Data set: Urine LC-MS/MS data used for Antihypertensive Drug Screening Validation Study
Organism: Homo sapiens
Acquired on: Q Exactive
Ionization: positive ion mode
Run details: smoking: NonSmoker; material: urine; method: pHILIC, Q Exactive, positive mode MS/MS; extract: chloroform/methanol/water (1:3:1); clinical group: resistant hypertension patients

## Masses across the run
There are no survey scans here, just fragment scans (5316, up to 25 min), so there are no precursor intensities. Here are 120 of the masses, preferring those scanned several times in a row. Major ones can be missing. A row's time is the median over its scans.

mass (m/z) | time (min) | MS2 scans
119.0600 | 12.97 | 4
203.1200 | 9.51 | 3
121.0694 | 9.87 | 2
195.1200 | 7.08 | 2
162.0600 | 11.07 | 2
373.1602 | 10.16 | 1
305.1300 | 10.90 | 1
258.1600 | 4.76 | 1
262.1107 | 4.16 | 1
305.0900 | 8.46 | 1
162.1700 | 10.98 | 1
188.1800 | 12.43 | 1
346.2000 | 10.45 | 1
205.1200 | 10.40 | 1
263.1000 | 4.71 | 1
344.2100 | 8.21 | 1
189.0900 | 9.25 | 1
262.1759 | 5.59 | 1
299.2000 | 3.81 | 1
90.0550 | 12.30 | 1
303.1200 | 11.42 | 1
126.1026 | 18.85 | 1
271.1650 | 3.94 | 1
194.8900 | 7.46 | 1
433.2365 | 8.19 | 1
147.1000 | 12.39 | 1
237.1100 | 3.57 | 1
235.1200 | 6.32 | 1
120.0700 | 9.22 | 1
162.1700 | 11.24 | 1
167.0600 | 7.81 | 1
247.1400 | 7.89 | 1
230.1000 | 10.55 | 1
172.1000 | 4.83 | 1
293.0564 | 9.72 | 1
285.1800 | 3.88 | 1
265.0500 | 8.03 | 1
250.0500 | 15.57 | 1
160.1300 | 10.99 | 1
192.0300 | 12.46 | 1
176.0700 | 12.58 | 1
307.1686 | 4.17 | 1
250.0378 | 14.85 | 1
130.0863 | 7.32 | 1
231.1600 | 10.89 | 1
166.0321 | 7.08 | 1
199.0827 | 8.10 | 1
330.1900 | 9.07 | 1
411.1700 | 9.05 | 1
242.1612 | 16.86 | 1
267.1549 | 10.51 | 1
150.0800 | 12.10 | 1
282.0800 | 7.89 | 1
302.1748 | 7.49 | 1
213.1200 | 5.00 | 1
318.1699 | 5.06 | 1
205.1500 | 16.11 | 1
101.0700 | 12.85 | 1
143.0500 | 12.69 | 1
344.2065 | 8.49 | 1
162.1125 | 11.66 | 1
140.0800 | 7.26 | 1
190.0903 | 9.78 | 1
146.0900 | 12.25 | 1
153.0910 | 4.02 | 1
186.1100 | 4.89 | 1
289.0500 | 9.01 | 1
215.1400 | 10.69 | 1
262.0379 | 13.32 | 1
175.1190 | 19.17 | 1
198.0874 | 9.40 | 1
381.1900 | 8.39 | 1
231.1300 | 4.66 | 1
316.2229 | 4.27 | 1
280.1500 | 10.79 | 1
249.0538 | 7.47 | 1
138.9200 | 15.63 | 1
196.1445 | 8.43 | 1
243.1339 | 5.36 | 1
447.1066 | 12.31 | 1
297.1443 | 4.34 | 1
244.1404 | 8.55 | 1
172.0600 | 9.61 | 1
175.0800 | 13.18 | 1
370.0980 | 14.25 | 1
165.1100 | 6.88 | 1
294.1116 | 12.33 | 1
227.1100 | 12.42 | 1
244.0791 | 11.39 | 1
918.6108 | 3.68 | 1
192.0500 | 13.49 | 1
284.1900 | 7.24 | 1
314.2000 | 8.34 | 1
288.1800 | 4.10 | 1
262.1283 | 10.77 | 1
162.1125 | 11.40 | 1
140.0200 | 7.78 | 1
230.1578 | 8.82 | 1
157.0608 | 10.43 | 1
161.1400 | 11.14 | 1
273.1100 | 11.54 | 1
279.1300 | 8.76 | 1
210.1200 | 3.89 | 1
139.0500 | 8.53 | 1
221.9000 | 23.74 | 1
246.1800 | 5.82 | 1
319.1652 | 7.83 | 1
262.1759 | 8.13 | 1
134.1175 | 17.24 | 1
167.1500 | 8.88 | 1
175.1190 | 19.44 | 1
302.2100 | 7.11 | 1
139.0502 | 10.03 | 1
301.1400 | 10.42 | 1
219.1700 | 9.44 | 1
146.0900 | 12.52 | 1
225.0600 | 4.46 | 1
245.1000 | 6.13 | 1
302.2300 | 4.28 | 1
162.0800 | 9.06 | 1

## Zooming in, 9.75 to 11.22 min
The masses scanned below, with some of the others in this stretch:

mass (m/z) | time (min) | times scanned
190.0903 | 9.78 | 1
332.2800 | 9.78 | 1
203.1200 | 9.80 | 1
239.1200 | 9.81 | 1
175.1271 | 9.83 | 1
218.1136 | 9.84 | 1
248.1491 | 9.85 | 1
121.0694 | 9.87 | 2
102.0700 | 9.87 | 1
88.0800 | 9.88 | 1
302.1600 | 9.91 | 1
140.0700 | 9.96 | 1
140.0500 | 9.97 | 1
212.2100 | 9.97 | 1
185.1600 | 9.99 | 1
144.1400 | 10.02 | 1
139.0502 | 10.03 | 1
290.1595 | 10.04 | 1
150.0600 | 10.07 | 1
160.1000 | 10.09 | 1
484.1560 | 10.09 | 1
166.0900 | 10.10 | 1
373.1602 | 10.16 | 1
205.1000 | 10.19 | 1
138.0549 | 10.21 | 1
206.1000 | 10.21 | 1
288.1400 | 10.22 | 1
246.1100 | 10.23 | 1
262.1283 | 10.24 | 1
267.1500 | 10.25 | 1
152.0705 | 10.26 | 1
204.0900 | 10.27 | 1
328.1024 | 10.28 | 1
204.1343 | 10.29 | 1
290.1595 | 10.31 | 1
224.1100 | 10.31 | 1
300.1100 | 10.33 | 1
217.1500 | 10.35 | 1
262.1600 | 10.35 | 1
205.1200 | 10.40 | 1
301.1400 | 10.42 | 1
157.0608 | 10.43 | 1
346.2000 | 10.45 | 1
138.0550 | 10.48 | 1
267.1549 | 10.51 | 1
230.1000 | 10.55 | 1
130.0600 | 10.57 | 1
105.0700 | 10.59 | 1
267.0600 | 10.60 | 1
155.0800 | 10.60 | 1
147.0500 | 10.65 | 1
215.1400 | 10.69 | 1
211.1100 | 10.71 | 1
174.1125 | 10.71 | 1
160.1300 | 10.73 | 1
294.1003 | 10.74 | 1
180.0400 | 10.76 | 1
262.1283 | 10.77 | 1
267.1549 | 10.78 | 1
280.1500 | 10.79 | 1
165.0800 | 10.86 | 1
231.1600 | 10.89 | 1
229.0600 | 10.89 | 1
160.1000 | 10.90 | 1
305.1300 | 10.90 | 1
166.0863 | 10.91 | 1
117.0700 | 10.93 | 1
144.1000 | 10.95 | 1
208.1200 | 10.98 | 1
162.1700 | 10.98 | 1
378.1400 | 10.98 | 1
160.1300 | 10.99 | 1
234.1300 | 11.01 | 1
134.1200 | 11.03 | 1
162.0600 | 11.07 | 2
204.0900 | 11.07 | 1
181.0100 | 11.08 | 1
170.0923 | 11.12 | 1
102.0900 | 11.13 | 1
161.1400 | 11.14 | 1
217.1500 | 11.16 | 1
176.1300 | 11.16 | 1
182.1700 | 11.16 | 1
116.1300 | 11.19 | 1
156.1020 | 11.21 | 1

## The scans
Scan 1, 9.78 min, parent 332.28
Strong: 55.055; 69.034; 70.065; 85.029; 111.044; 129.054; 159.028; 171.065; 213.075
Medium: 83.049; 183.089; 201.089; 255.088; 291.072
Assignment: By mass alone: 129.054 C6H9O3+, 111.044 C6H7O2+, 85.029 C4H5O2+, 83.049 C5H7O+, 70.065 C4H8N+, 69.034 C4H5O+, 55.055 C4H7+. Often a marker: 70.065 (proline immonium); isomers are possible. No confident formula. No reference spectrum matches.

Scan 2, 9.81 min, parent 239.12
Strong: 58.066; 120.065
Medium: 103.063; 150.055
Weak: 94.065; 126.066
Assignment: Possibly a dimer of the ion at 120.065. By mass alone: 58.066 C3H8N+. No confident formula. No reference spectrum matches.

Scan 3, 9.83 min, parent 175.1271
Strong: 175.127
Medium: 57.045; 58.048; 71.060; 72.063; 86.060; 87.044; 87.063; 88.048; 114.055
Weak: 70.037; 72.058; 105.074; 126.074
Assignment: Ion C7H16N3O2+, likely [M+H]+ of C7H15N3O2; structure open. Likely class: Carboxylic acids and derivatives. What was isolated is the M+1 isotope of that ion.

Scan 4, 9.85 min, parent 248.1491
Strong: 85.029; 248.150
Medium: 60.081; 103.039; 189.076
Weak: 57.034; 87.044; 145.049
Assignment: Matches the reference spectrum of CAR 4:0;O: C11H21NO5, ion [M+H]+. Only the carbons, unsaturation and extra oxygens of the chain are known. Class: acylcarnitine.
Annotated peaks:
- 60.081 C3H10N+ (C8H12O5 lost)
- 85.029 C4H5O2+ (C7H17NO3 lost)
- 103.039 C4H7O3+ (C7H15NO2 lost)
- 189.076 C8H13O5+ (C3H9N lost)
- 248.150 C11H22NO5+ precursor

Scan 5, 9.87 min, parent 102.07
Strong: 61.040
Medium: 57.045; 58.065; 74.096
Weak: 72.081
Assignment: No confident formula. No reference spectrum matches.

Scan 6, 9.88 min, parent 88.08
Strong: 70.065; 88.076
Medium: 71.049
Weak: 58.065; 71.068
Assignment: No confident formula. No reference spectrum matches.

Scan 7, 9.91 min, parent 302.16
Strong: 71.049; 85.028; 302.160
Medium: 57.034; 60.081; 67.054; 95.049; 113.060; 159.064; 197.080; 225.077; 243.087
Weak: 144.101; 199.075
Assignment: [M+H]+ of CAR 7:2;O2, C14H23NO6 (rule-based lipid annotation). Only the carbons, unsaturation and extra oxygens of the chain are known.
Annotated peaks:
- 57.034 C3H5O+
- 60.081 C3H10N+
- 67.054 C5H7+
- 71.049 C4H7O+
- 85.028 C4H5O2+
- 95.049 C6H7O+
- 113.060 C6H9O2+ (C8H15NO4 lost)
- 144.101 C7H14NO2+ (C7H10O4 lost)
- 197.080 C10H13O4+ (C4H11NO2 lost)
- 199.075 C13H11O2+
- 243.087 C11H15O6+ (C3H9N lost)
- 302.160 C14H24NO6+ precursor

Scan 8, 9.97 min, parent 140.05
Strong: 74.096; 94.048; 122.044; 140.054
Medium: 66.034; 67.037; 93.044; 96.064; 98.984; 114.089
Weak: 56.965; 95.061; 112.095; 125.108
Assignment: No confident formula. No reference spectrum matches.

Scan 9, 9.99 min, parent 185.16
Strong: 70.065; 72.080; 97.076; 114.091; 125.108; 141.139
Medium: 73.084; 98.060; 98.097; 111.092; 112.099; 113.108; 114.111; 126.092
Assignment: No confident formula. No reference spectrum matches.

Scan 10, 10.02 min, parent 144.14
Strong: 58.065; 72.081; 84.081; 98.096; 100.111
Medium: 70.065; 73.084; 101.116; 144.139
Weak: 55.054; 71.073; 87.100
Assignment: By mass alone: 84.081 C5H10N+, 72.081 C4H10N+, 70.065 C4H8N+, 58.065 C3H8N+. Often a marker: 84.081 (lysine or pipecolate immonium); isomers are possible. No confident formula. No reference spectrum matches.

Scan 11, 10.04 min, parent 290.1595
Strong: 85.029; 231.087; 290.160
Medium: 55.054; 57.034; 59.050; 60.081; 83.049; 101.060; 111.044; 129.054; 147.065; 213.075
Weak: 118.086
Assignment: [M+H]+ of CAR 6:1;O2, C13H23NO6; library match, given at the level the spectrum supports. Only the carbons, unsaturation and extra oxygens of the chain are known. Belongs to acylcarnitine.
Annotated peaks:
- 55.054 C4H7+
- 57.034 C3H5O+
- 59.050 C3H7O+
- 60.081 C3H10N+
- 83.049 C5H7O+
- 85.029 C4H5O2+
- 101.060 C5H9O2+ (C8H15NO4 lost)
- 129.054 C6H9O3+ (C7H15NO3 lost)
- 231.087 C10H15O6+ (C3H9N lost)
- 290.160 C13H24NO6+ precursor

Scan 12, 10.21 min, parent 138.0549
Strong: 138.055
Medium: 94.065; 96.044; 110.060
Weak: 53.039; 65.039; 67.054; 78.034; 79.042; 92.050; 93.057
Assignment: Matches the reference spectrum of Trigonelline. Formula C7H7NO2, ion [M+H]+, structure C[n+]1cccc(C(=O)[O-])c1. (Organoheterocyclic compounds > Pyridines and derivatives).
Annotated peaks:
- 53.039 C4H5+ (C3H3NO2 lost)
- 65.039 C5H5+ (C2H3NO2 lost)
- 67.054 C5H7+ (C2HNO2 lost)
- 78.034 C5H4N+ (C2H4O2 lost)
- 92.050 C6H6N+ (CH2O2 lost)
- 93.057 C6H7N+•
- 94.065 C6H8N+ (CO2 lost)
- 96.044 C5H6NO+ (C2H2O lost)
- 110.060 C6H8NO+ (CO lost)
- 138.055 C7H8NO2+ precursor

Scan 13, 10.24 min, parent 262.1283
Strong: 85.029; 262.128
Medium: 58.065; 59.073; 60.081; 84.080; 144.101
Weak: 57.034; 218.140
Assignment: [M+H]+ of CAR 4:1;O2, C11H19NO6 (rule-based lipid annotation). Only the carbons, unsaturation and extra oxygens of the chain are known.
Annotated peaks:
- 58.065 C3H8N+
- 60.081 C3H10N+
- 84.080 C5H10N+ (C6H10O6 lost)
- 85.029 C4H5O2+ (C7H15NO4 lost)
- 144.101 C7H14NO2+ (C4H6O4 lost)
- 262.128 C11H20NO6+ precursor

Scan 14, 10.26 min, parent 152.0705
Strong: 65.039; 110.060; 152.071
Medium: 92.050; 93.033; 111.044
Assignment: Neutral formula C8H9NO2 ([M+H]+); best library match Acetaminophen, SMILES c1cc(NC(C)=O)ccc1O. The spectrum does not separate it from 2-Acetamidophenol (CC(=O)Nc1ccccc1O). (Phenols).
Annotated peaks:
- 65.039 C5H5+ (C3H5NO2 lost)
- 92.050 C6H6N+ (C2H4O2 lost)
- 93.033 C6H5O+ (C2H5NO lost)
- 110.060 C6H8NO+ (C2H2O lost)
- 111.044 C6H7O2+ (C2H3N lost)
- 152.071 C8H10NO2+ precursor

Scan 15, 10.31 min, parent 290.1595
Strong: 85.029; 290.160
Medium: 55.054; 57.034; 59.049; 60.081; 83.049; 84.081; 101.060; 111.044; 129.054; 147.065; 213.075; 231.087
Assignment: CAR 6:1;O2, C13H23NO6, [M+H]+ (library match). Only the carbons, unsaturation and extra oxygens of the chain are known. (acylcarnitine).
Annotated peaks:
- 55.054 C4H7+
- 57.034 C3H5O+
- 59.049 C3H7O+
- 60.081 C3H10N+
- 83.049 C5H7O+
- 84.081 C5H10N+
- 85.029 C4H5O2+
- 101.060 C5H9O2+ (C8H15NO4 lost)
- 111.044 C6H7O2+ (C7H17NO4 lost)
- 129.054 C6H9O3+ (C7H15NO3 lost)
- 213.075 C10H13O5+
- 231.087 C10H15O6+ (C3H9N lost)
- 290.160 C13H24NO6+ precursor

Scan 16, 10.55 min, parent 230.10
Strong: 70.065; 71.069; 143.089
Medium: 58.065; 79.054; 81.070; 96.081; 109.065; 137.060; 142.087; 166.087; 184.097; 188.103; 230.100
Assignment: By mass alone: 79.054 C6H7+, 70.065 C4H8N+, 58.065 C3H8N+. Often a marker: 70.065 (proline immonium); isomers are possible. No confident formula. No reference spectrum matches.

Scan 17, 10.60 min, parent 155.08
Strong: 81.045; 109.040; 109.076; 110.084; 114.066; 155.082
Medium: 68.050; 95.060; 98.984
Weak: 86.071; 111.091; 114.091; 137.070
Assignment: By mass alone: 114.066 C4H8N3O+, 109.076 C6H9N2+, 109.040 C5H5N2O+, 95.060 C5H7N2+, 81.045 C4H5N2+, 68.050 C4H6N+. No confident formula. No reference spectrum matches.

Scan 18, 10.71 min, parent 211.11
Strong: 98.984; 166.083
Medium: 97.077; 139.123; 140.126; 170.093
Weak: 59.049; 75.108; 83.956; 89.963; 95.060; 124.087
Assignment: By mass alone: 139.123 C8H15N2+, 97.077 C5H9N2+. No confident formula. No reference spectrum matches.

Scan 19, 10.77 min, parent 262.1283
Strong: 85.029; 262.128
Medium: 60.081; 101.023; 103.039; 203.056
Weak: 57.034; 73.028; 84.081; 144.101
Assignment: C11H19NO6, seen as [M+H]+: CAR 4:1;O2. (acylcarnitine).
Annotated peaks:
- 57.034 C3H5O+
- 60.081 C3H10N+
- 73.028 C3H5O2+ (C8H15NO4 lost)
- 85.029 C4H5O2+ (C7H15NO4 lost)
- 101.023 C4H5O3+ (C7H15NO3 lost)
- 103.039 C4H7O3+ (C7H13NO3 lost)
- 144.101 C7H14NO2+ (C4H6O4 lost)
- 203.056 C8H11O6+ (C3H9N lost)
- 262.128 C11H20NO6+ precursor

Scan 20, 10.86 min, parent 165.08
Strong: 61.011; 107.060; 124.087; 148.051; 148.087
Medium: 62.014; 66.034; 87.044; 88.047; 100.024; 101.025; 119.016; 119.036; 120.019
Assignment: No confident formula. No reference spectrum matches.

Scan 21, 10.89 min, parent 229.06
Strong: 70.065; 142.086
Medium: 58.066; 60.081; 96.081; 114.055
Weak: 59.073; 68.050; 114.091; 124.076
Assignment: By mass alone: 114.055 C5H8NO2+, 70.065 C4H8N+, 60.081 C3H10N+, 58.066 C3H8N+. Often a marker: 70.065 (proline immonium); isomers are possible. No confident formula. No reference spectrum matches.

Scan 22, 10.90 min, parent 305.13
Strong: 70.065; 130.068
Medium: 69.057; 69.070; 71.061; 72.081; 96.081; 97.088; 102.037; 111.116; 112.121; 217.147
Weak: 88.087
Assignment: By mass alone: 111.116 C8H15+, 96.081 C6H10N+, 72.081 C4H10N+, 71.061 C3H7N2+, 70.065 C4H8N+, 69.070 C5H9+. Often a marker: 70.065 (proline immonium); isomers are possible. No confident formula. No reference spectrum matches.

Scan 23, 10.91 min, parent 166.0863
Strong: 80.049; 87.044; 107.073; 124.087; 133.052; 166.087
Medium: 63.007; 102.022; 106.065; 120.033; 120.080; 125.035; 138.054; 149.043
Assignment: By mass alone: 124.087 C6H10N3+, 120.080 C8H10N+, 106.065 C7H8N+, 87.044 C4H7O2+, 80.049 C5H6N+. Often a marker: 120.080 (phenylalanine immonium); isomers are possible. No confident formula. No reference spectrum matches.

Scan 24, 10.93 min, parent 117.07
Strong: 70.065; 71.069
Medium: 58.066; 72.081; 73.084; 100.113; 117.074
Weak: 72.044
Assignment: No confident formula. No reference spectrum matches.

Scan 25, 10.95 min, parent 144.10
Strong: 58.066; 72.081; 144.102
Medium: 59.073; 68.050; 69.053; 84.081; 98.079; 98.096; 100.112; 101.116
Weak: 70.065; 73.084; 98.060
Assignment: By mass alone: 100.112 C6H14N+, 98.096 C6H12N+, 98.060 C5H8NO+, 72.081 C4H10N+, 70.065 C4H8N+, 68.050 C4H6N+. No confident formula. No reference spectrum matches.

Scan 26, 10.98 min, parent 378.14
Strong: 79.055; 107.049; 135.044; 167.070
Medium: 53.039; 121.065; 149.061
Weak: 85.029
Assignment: By mass alone: 121.065 C8H9O+, 107.049 C7H7O+, 79.055 C6H7+, 53.039 C4H5+. No confident formula. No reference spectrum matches.

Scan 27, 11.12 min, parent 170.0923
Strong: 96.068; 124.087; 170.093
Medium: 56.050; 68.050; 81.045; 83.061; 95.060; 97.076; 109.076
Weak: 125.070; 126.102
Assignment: Neutral formula C7H11N3O2 ([M+H]+); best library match 3-methylhistidine, SMILES Cn1cncc1CC(N)C(=O)O. The spectrum does not separate it from alpha-Methylhistidine (CC(N)(Cc1c[nH]cn1)C(=O)O). (Organic acids and derivatives / Carboxylic acids and derivatives).
Annotated peaks:
- 56.050 C3H6N+ (C4H6N2O2 lost)
- 68.050 C4H6N+ (C3H6N2O2 lost)
- 81.045 C4H5N2+ (C3H7NO2 lost)
- 83.061 C4H7N2+ (C3H5NO2 lost)
- 95.060 C5H7N2+ (C2H5NO2 lost)
- 97.076 C5H9N2+ (C2H3NO2 lost)
- 109.076 C6H9N2+ (CH3NO2 lost)
- 124.087 C6H10N3+ (CH2O2 lost)
- 125.070 C6H9N2O+ (CH3NO lost)
- 170.093 C7H12N3O2+ precursor

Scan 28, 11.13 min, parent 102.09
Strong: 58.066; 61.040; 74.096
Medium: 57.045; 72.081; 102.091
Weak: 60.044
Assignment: By mass alone: 74.096 C4H12N+, 72.081 C4H10N+, 58.066 C3H8N+, 57.045 C2H5N2+. No confident formula. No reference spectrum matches.

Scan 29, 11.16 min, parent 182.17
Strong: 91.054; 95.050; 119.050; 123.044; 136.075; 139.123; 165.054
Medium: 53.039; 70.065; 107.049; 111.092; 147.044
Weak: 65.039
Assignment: No confident formula. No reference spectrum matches.

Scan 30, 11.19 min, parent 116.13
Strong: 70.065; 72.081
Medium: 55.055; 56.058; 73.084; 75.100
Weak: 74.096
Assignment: By mass alone: 72.081 C4H10N+. No confident formula. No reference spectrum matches.

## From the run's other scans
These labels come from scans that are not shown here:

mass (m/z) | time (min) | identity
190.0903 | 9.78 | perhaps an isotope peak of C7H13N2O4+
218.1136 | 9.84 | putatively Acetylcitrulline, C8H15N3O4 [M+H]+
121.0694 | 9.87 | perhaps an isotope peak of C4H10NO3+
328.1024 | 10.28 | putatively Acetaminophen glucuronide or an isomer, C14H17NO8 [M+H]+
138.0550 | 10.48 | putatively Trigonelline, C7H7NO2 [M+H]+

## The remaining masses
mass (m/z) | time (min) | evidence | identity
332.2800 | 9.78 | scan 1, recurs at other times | unknown (perhaps background, or a peak's tail)
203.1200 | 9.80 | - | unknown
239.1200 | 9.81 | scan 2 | unknown
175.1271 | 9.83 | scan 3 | perhaps an isotope peak of C7H16N3O2+
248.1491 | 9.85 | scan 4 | putatively CAR 4:0;O, C11H21NO5 [M+H]+
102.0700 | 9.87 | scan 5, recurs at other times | unknown (perhaps background, or a peak's tail)
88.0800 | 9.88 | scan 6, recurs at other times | unknown (perhaps background, or a peak's tail)
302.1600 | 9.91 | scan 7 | CAR 7:2;O2, C14H23NO6 [M+H]+
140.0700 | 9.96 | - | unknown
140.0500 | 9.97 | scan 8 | unknown
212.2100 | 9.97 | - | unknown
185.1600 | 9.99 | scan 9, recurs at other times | unknown (perhaps background, or a peak's tail)
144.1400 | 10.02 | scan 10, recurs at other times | unknown (perhaps background, or a peak's tail)
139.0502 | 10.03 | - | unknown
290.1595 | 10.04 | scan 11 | putatively CAR 6:1;O2, C13H23NO6 [M+H]+
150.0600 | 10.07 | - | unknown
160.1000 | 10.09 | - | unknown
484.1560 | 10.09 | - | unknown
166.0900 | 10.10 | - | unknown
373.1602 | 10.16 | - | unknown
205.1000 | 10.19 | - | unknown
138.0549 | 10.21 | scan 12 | putatively Trigonelline, C7H7NO2 [M+H]+
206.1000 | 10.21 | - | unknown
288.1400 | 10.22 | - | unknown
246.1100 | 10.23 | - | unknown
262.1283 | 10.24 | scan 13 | CAR 4:1;O2, C11H19NO6 [M+H]+
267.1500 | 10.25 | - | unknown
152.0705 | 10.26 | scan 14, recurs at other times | putatively Acetaminophen or an isomer, C8H9NO2 [M+H]+ (perhaps background, or a peak's tail)
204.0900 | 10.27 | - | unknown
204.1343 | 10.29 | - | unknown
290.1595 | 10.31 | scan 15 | putatively CAR 6:1;O2, C13H23NO6 [M+H]+
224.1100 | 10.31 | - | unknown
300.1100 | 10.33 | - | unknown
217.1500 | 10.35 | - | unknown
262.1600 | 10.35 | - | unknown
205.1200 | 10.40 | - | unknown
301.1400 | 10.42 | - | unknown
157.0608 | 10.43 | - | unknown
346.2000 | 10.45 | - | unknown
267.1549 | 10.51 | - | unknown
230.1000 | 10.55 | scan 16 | unknown
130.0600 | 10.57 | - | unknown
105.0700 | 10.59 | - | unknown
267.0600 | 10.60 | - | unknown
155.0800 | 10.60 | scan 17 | unknown
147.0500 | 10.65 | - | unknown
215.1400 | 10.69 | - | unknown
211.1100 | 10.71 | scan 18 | unknown
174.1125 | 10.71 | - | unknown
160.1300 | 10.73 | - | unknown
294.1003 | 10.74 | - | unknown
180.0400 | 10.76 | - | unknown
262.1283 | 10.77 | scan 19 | putatively CAR 4:1;O2, C11H19NO6 [M+H]+
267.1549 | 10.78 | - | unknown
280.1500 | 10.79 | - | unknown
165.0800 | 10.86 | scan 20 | unknown
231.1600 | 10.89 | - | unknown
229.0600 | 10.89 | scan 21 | unknown
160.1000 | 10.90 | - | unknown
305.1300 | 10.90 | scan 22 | unknown
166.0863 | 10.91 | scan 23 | unknown
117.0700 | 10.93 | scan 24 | unknown
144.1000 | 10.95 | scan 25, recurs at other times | unknown (perhaps background, or a peak's tail)
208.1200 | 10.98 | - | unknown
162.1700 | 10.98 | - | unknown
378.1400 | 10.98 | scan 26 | unknown
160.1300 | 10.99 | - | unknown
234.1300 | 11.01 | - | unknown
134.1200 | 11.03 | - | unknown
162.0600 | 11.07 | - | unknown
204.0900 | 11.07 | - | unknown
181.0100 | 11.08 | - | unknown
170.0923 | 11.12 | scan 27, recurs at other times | putatively 3-methylhistidine or an isomer, C7H11N3O2 [M+H]+ (perhaps background, or a peak's tail)
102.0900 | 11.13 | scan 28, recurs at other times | unknown (perhaps background, or a peak's tail)
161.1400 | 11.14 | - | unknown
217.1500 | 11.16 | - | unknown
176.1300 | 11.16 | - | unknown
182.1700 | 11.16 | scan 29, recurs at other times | unknown (perhaps background, or a peak's tail)
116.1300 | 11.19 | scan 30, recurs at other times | unknown (perhaps background, or a peak's tail)
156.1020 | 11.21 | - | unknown